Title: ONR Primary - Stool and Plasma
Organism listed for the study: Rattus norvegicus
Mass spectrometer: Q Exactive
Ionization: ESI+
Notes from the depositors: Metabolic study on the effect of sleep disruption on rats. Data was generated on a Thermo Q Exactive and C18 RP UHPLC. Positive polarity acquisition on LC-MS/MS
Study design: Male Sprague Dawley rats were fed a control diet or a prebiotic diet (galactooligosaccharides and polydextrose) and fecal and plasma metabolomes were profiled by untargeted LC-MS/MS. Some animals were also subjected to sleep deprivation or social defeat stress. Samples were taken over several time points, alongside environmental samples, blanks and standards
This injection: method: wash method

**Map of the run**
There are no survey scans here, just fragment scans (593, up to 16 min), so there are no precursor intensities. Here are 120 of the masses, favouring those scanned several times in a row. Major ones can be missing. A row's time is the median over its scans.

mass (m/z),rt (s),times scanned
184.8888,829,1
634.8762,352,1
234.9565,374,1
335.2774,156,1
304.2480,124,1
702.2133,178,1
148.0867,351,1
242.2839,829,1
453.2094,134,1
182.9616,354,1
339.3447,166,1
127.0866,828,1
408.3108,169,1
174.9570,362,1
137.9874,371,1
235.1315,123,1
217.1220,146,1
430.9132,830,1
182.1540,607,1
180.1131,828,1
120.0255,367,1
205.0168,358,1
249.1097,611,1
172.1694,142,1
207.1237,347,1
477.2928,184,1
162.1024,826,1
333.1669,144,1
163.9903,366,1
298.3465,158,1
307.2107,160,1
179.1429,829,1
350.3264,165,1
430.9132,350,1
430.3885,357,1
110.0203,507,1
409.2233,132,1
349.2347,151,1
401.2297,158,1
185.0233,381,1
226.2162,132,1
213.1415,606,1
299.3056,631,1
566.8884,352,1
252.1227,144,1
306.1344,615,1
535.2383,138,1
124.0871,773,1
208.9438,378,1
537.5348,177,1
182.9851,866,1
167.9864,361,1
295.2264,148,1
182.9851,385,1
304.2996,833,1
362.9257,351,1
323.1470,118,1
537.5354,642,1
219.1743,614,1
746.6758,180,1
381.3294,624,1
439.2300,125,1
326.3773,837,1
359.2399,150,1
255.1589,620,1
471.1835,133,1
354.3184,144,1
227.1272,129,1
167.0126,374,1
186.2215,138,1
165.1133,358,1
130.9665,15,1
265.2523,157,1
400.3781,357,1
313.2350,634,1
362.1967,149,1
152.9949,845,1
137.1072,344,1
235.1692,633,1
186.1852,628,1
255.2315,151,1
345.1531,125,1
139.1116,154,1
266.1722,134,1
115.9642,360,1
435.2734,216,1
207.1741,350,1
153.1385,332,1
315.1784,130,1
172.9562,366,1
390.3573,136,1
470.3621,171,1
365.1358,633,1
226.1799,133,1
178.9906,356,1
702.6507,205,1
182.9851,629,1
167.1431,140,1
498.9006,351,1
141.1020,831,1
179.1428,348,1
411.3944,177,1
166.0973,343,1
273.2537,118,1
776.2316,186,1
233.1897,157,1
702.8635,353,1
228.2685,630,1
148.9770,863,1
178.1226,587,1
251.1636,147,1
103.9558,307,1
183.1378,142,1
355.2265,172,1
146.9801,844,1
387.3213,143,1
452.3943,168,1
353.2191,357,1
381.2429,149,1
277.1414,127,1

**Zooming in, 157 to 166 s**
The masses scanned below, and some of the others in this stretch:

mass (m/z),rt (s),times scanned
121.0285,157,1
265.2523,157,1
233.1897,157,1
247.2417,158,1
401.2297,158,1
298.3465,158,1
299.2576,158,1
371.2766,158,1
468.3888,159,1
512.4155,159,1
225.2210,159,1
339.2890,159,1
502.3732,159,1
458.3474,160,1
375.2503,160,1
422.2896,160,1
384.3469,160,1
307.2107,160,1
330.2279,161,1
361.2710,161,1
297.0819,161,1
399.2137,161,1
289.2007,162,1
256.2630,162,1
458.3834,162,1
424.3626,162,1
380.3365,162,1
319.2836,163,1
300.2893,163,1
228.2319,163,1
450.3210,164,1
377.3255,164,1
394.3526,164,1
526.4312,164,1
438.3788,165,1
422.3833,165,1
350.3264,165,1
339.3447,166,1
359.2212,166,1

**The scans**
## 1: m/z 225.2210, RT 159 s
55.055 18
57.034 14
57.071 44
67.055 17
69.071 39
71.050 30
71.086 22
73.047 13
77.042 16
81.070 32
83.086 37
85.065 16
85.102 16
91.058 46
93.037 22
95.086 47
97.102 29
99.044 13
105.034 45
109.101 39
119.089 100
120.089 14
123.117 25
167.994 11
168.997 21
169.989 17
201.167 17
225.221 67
Ion formula C15H29O+; adduct and structure open.
Candidates for C15H28O [M+H]+, with the chance of each: 0.21 Cyclopentadecanone, O=C1CCCCCCCCCCCCCC1; 0.79 something else
Peak formulas, by exact mass: m/z 225.221 precursor; m/z 123.117 C9H15+ loss of C6H14O; m/z 109.101 C8H13+ loss of C7H16O; m/z 97.102 C7H13+ loss of C8H16O; m/z 95.086 C7H11+ loss of C8H18O; m/z 85.102 C6H13+ loss of C9H16O; m/z 85.065 C5H9O+ loss of C10H20; m/z 83.086 C6H11+ loss of C9H18O; m/z 81.070 C6H9+ loss of C9H20O; m/z 71.086 C5H11+ loss of C10H18O; m/z 71.050 C4H7O+ loss of C11H22; m/z 69.071 C5H9+ loss of C10H20O; m/z 67.055 C5H7+ loss of C10H22O; m/z 57.071 C4H9+ loss of C11H20O; m/z 57.034 C3H5O+ loss of C12H24; m/z 55.055 C4H7+ loss of C11H22O

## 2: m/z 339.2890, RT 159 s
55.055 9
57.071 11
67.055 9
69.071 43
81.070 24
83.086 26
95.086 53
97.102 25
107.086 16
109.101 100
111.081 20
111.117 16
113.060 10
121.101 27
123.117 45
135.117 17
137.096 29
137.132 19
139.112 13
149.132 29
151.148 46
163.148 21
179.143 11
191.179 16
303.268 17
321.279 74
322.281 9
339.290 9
Ion formula C21H39O3+; adduct and structure open.
Peak formulas, by exact mass: m/z 339.290 precursor; m/z 303.268 C21H35O+ loss of 2 H2O; m/z 191.179 C14H23+ loss of C7H16O3; m/z 179.143 C12H19O+ loss of C9H20O2; m/z 163.148 C12H19+ loss of C9H20O3; m/z 151.148 C11H19+ loss of C10H20O3; m/z 149.132 C11H17+ loss of C10H22O3; m/z 139.112 C9H15O+; m/z 137.132 C10H17+; m/z 137.096 C9H13O+; m/z 135.117 C10H15+; m/z 123.117 C9H15+; m/z 121.101 C9H13+; m/z 113.060 C6H9O2+; m/z 111.117 C8H15+; m/z 111.081 C7H11O+; m/z 109.101 C8H13+; m/z 107.086 C8H11+; m/z 97.102 C7H13+; m/z 95.086 C7H11+; m/z 83.086 C6H11+; m/z 81.070 C6H9+; m/z 69.071 C5H9+; m/z 67.055 C5H7+; m/z 57.071 C4H9+; m/z 55.055 C4H7+

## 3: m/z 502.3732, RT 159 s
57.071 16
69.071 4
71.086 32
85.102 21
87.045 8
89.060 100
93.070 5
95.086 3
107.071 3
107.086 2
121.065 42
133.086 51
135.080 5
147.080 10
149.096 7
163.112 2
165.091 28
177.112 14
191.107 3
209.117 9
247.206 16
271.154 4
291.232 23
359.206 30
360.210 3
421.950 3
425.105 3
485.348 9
Ion formula C27H52NO7+; adduct and structure open. Class: Benzene and substituted derivatives.
Peak formulas, by exact mass: m/z 485.348 C27H49O7+ loss of NH3; m/z 359.206 C18H31O7+ loss of C9H21N; m/z 247.206 C17H27O+; m/z 209.117 C12H17O3+; m/z 165.091 C10H13O2+; m/z 149.096 C10H13O+; m/z 147.080 C10H11O+; m/z 135.080 C9H11O+; m/z 121.065 C8H9O+; m/z 93.070 C7H9+; m/z 87.045 C4H7O2+; m/z 85.102 C6H13+; m/z 71.086 C5H11+; m/z 57.071 C4H9+

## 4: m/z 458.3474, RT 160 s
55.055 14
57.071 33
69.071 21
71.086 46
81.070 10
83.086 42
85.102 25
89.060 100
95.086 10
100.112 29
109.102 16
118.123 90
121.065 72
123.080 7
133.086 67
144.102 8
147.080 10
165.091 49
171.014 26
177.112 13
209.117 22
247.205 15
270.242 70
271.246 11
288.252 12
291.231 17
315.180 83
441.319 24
Ion formula probably C25H48NO6+.
Peak formulas, by exact mass: m/z 315.180 C16H27O6+ loss of C9H21N; m/z 270.242 C16H32NO2+ loss of C9H16O4; m/z 209.117 C12H17O3+; m/z 165.091 C10H13O2+; m/z 147.080 C10H11O+; m/z 123.080 C8H11O+; m/z 121.065 C8H9O+; m/z 109.102 C8H13+; m/z 95.086 C7H11+; m/z 85.102 C6H13+; m/z 83.086 C6H11+; m/z 81.070 C6H9+; m/z 71.086 C5H11+; m/z 69.071 C5H9+; m/z 57.071 C4H9+; m/z 55.055 C4H7+

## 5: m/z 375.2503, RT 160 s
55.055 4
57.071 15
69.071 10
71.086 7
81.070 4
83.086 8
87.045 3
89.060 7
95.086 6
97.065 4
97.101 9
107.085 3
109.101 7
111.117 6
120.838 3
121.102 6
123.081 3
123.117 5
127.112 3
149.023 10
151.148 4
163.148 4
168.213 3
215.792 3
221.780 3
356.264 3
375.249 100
By mass alone: 151.148 C11H19+, 127.112 C8H15O+, 123.081 C8H11O+, 121.102 C9H13+, 111.117 C8H15+, 109.101 C8H13+, 107.085 C8H11+, 97.101 C7H13+, 97.065 C6H9O+, 95.086 C7H11+, 89.060 C4H9O2+, 87.045 C4H7O2+, 83.086 C6H11+, 81.070 C6H9+. No confident formula. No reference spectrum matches.

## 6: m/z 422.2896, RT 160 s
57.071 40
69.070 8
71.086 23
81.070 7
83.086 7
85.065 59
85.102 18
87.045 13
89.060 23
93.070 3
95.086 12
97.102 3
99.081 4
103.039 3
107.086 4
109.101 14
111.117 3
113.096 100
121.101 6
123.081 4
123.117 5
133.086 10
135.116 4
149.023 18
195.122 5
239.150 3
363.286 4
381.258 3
Ion formula probably C24H40NO5+.
Peak formulas, by exact mass: m/z 195.122 C8H19O5+; m/z 149.023 C8H5O3+; m/z 123.117 C9H15+; m/z 121.101 C9H13+; m/z 113.096 C7H13O+; m/z 109.101 C8H13+; m/z 107.086 C8H11+; m/z 95.086 C7H11+; m/z 87.045 C4H7O2+; m/z 85.102 C6H13+; m/z 85.065 C5H9O+; m/z 83.086 C6H11+; m/z 81.070 C6H9+; m/z 71.086 C5H11+; m/z 69.070 C5H9+; m/z 57.071 C4H9+

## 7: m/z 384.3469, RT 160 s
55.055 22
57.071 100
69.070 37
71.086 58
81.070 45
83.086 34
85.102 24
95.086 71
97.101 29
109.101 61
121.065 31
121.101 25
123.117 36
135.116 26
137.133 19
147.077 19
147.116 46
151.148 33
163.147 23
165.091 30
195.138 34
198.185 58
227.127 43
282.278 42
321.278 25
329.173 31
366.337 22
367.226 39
Ion formula C23H46NO3+; adduct and structure open.
Peak formulas, by exact mass: m/z 366.337 C23H44NO2+ loss of H2O; m/z 198.185 C12H24NO+ loss of C11H22O2; m/z 195.138 C12H19O2+; m/z 165.091 C10H13O2+; m/z 151.148 C11H19+; m/z 147.116 C11H15+; m/z 137.133 C10H17+; m/z 135.116 C10H15+; m/z 123.117 C9H15+; m/z 121.101 C9H13+; m/z 121.065 C8H9O+; m/z 109.101 C8H13+; m/z 97.101 C7H13+; m/z 95.086 C7H11+; m/z 85.102 C6H13+; m/z 83.086 C6H11+; m/z 81.070 C6H9+; m/z 71.086 C5H11+; m/z 69.070 C5H9+; m/z 57.071 C4H9+; m/z 55.055 C4H7+

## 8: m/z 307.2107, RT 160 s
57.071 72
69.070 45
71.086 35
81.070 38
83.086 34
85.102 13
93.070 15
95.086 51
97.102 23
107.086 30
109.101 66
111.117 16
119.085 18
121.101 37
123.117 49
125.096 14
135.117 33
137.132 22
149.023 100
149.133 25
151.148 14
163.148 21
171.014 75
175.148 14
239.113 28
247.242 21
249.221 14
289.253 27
By mass alone: 163.148 C12H19+, 151.148 C11H19+, 149.133 C11H17+, 135.117 C10H15+, 123.117 C9H15+, 121.101 C9H13+, 119.085 C9H11+, 111.117 C8H15+, 109.101 C8H13+, 107.086 C8H11+, 97.102 C7H13+, 95.086 C7H11+, 93.070 C7H9+, 85.102 C6H13+, 83.086 C6H11+, 81.070 C6H9+, 69.070 C5H9+. No confident formula. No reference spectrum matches.

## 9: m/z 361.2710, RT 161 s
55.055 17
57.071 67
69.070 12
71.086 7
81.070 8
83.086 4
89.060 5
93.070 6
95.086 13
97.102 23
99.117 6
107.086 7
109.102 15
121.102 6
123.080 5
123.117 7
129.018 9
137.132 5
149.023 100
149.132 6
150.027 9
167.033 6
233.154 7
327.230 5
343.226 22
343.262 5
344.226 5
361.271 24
Ion formula C21H38NaO3+; adduct and structure open. This ion alone may not settle the call.
Peak formulas, by exact mass: m/z 361.271 precursor; m/z 343.262 C21H36NaO2+ loss of H2O; m/z 149.132 C11H17+; m/z 137.132 C10H17+; m/z 123.117 C9H15+; m/z 123.080 C8H11O+; m/z 121.102 C9H13+; m/z 109.102 C8H13+; m/z 107.086 C8H11+; m/z 99.117 C7H15+; m/z 97.102 C7H13+; m/z 95.086 C7H11+; m/z 93.070 C7H9+; m/z 83.086 C6H11+; m/z 81.070 C6H9+; m/z 71.086 C5H11+; m/z 69.070 C5H9+; m/z 57.071 C4H9+; m/z 55.055 C4H7+

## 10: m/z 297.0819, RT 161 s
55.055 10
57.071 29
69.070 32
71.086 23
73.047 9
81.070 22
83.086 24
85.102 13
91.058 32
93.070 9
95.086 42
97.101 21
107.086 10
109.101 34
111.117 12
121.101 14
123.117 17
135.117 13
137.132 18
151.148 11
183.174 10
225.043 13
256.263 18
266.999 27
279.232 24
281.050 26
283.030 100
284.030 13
Reads as siloxane background ion. A better scan would help confirm this.

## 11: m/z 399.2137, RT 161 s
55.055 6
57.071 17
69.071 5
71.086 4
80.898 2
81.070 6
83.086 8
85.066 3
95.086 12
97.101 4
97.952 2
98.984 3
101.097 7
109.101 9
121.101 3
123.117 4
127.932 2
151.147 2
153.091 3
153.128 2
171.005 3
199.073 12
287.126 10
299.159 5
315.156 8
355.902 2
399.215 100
Ion formula probably C22H32NaO5+. The call may need more than this one scan.
Peak formulas, by exact mass: m/z 399.215 precursor; m/z 315.156 C17H24NaO4+ loss of C5H8O; m/z 287.126 C15H20NaO4+ loss of C7H12O; m/z 199.073 C11H12NaO2+; m/z 153.128 C10H17O+; m/z 153.091 C9H13O2+; m/z 123.117 C9H15+; m/z 121.101 C9H13+; m/z 109.101 C8H13+; m/z 101.097 C6H13O+; m/z 97.101 C7H13+; m/z 95.086 C7H11+; m/z 85.066 C5H9O+; m/z 83.086 C6H11+; m/z 81.070 C6H9+; m/z 71.086 C5H11+; m/z 69.071 C5H9+; m/z 57.071 C4H9+; m/z 55.055 C4H7+

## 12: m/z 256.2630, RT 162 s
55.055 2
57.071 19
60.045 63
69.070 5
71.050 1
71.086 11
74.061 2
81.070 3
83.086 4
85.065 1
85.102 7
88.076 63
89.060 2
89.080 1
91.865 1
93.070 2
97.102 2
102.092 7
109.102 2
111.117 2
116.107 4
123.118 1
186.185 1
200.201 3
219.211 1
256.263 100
Ion formula C16H34NO+; adduct and structure open.
Peak formulas, by exact mass: m/z 256.263 precursor; m/z 200.201 C12H26NO+ loss of C4H8; m/z 116.107 C6H14NO+ loss of C10H20; m/z 102.092 C5H12NO+ loss of C11H22; m/z 88.076 C4H10NO+ loss of C12H24; m/z 85.102 C6H13+ loss of C10H21NO; m/z 83.086 C6H11+ loss of C10H23NO; m/z 81.070 C6H9+; m/z 71.086 C5H11+ loss of C11H23NO; m/z 69.070 C5H9+ loss of C11H25NO; m/z 60.045 C2H6NO+ loss of C14H28; m/z 57.071 C4H9+ loss of C12H25NO

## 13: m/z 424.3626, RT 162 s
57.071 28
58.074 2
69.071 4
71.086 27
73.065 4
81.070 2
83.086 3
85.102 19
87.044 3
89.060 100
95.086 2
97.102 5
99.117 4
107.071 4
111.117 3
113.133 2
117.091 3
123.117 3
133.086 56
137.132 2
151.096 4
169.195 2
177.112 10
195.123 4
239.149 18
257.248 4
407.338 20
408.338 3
[M+NH4]+ of C22H46O6; a weak lead is Laureth-5, CCCCCCCCCCCCOCCOCCOCCOCCOCCO or something close to it.
Peak formulas, by exact mass: m/z 407.338 C22H47O6+ loss of NH3; m/z 239.149 C10H23O6+ loss of C12H27N; m/z 151.096 C6H15O4+; m/z 99.117 C7H15+; m/z 97.102 C7H13+; m/z 85.102 C6H13+; m/z 71.086 C5H11+; m/z 57.071 C4H9+

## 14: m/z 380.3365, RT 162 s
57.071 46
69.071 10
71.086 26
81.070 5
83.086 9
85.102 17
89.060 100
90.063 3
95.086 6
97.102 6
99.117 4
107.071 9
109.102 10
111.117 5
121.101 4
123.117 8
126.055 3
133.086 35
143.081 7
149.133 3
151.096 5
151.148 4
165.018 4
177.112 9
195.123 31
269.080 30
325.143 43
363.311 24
Likely 3,6,9,12-Tetraoxatetracosan-1-ol, CCCCCCCCCCCCOCCOCCOCCOCCO or a close isomer (C20H42O5, [M+NH4]+).
Peak formulas, by exact mass: m/z 363.311 C20H43O5+ loss of NH3; m/z 195.123 C8H19O5+ loss of C12H27N; m/z 151.148 C11H19+; m/z 151.096 C6H15O4+; m/z 123.117 C9H15+; m/z 121.101 C9H13+; m/z 111.117 C8H15+; m/z 109.102 C8H13+; m/z 107.071 C4H11O3+; m/z 97.102 C7H13+; m/z 95.086 C7H11+; m/z 85.102 C6H13+; m/z 83.086 C6H11+; m/z 81.070 C6H9+; m/z 71.086 C5H11+; m/z 69.071 C5H9+; m/z 57.071 C4H9+

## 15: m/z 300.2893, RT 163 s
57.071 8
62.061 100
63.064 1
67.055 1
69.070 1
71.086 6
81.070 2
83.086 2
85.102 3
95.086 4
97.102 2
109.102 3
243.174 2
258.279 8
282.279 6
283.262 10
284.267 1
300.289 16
Likely Palmitoylethanolamide, CCCCCCCCCCCCCCCC(=O)NCCO or a close isomer (C18H37NO2, [M+H]+).
Peak formulas, by exact mass: m/z 300.289 precursor; m/z 282.279 C18H36NO+ loss of H2O; m/z 258.279 C16H36NO+ loss of C2H2O; m/z 95.086 C7H11+; m/z 71.086 C5H11+; m/z 62.061 C2H8NO+; m/z 57.071 C4H9+

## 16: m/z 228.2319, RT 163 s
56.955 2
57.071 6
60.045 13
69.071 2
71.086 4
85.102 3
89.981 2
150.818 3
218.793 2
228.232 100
Ion C14H30NO+, likely [M+H]+ of C14H29NO; structure open.
Candidates for C14H29NO [M+H]+, with the chance of each: 0.48 N-dodecylacetamide, CCCCCCCCCCCCNC(C)=O; 0.52 something else
Peak formulas, by exact mass: m/z 228.232 precursor; m/z 85.102 C6H13+ loss of C8H17NO; m/z 71.086 C5H11+ loss of C9H19NO; m/z 69.071 C5H9+ loss of C9H21NO; m/z 60.045 C2H6NO+ loss of C12H24; m/z 57.071 C4H9+ loss of C10H21NO

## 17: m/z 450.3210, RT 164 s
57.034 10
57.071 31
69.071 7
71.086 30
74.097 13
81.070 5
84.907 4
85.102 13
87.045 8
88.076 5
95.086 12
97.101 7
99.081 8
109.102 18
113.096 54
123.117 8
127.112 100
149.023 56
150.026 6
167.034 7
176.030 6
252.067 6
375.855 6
Ion C26H44NO5+, likely [M+NH4]+ of C26H40O5; structure open.
Peak formulas, by exact mass: m/z 167.034 C8H7O4+; m/z 149.023 C8H5O3+; m/z 127.112 C8H15O+; m/z 123.117 C9H15+; m/z 113.096 C7H13O+; m/z 109.102 C8H13+; m/z 99.081 C6H11O+; m/z 97.101 C7H13+; m/z 95.086 C7H11+; m/z 87.045 C4H7O2+; m/z 85.102 C6H13+; m/z 81.070 C6H9+; m/z 71.086 C5H11+; m/z 69.071 C5H9+; m/z 57.071 C4H9+; m/z 57.034 C3H5O+

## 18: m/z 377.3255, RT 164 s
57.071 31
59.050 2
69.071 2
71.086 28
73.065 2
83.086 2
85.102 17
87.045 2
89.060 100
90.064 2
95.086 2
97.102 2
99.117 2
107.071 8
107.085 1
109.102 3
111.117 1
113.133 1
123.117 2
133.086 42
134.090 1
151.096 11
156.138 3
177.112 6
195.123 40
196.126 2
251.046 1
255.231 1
[M+H]+ of C21H44O5; a weak lead is 2-[2-[2-(2-tridecoxyethoxy)ethoxy]ethoxy]ethanol, CCCCCCCCCCCCCOCCOCCOCCOCCO or something close to it.
Peak formulas, by exact mass: m/z 195.123 C8H19O5+ loss of C13H26; m/z 151.096 C6H15O4+; m/z 107.071 C4H11O3+; m/z 85.102 C6H13+; m/z 71.086 C5H11+; m/z 57.071 C4H9+

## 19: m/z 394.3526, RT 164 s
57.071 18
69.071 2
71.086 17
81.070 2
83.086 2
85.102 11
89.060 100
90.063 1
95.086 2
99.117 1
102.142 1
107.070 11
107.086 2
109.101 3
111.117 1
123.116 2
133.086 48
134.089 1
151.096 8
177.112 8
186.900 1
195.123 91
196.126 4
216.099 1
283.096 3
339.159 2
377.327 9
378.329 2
Elutes with scan 18, and together they fit one molecule, C21H44O5, as [M+H]+ there and [M+NH4]+ here. The ion is then C21H48NO5+.
Peak formulas, by exact mass: m/z 377.327 C21H45O5+ loss of NH3; m/z 195.123 C8H19O5+ loss of C13H29N; m/z 151.096 C6H15O4+; m/z 107.070 C4H11O3+; m/z 85.102 C6H13+; m/z 71.086 C5H11+; m/z 57.071 C4H9+

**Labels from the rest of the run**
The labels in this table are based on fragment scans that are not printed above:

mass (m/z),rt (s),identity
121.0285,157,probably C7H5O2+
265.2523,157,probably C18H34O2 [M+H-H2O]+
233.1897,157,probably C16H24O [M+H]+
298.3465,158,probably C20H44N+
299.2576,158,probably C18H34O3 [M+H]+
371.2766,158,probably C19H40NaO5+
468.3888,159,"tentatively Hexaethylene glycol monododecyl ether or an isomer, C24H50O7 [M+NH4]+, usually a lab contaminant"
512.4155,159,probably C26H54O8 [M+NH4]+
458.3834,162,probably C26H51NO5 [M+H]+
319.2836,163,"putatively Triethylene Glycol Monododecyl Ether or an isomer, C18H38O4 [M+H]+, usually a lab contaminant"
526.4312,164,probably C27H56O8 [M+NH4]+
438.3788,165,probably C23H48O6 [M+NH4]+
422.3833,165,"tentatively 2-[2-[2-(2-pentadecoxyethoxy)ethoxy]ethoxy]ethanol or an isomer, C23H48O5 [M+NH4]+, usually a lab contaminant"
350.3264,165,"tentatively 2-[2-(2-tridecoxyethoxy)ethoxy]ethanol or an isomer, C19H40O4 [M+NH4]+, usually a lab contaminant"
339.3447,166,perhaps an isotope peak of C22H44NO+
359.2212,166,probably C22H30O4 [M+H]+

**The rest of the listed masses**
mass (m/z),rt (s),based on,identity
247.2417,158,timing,probably [M+H-2H2O]+ of the molecule that gives 265.2523 (C18H34O2)
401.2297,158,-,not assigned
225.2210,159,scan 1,C15H29O+
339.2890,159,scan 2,C21H39O3+
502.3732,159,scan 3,C27H52NO7+
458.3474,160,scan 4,tentatively C25H48NO6+
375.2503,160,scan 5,not assigned
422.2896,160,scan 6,tentatively C24H40NO5+
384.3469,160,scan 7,C23H46NO3+
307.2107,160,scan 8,not assigned
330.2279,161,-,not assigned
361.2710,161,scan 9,probably C21H38NaO3+
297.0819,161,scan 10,probably a siloxane background ion
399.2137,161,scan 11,tentatively C22H32NaO5+
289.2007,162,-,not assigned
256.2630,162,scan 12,C16H34NO+
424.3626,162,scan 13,"tentatively Laureth-5 or an isomer, C22H46O6 [M+NH4]+, usually a lab contaminant"
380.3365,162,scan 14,"likely 3,6,9,12-Tetraoxatetracosan-1-ol or an isomer, C20H42O5 [M+NH4]+, usually a lab contaminant"
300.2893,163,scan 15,"likely Palmitoylethanolamide or an isomer, C18H37NO2 [M+H]+"
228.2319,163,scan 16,probably C14H29NO [M+H]+
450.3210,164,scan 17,probably C26H40O5 [M+NH4]+
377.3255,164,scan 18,"tentatively 2-[2-[2-(2-tridecoxyethoxy)ethoxy]ethoxy]ethanol or an isomer, C21H44O5 [M+H]+, usually a lab contaminant"
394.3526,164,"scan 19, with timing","probably [M+NH4]+ of the molecule that gives 377.3255 (C21H44O5), usually a lab contaminant"

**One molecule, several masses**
- At 157 s, 2 masses probably come from one molecule, C18H34O2: 265.2523 [M+H-H2O]+ and 247.2417 [M+H-2H2O]+.
- At 164 s, 2 masses probably come from one molecule, tentatively 2-[2-[2-(2-tridecoxyethoxy)ethoxy]ethoxy]ethanol or an isomer (C21H44O5), usually a lab contaminant: 377.3255 [M+H]+ and 394.3526 [M+NH4]+.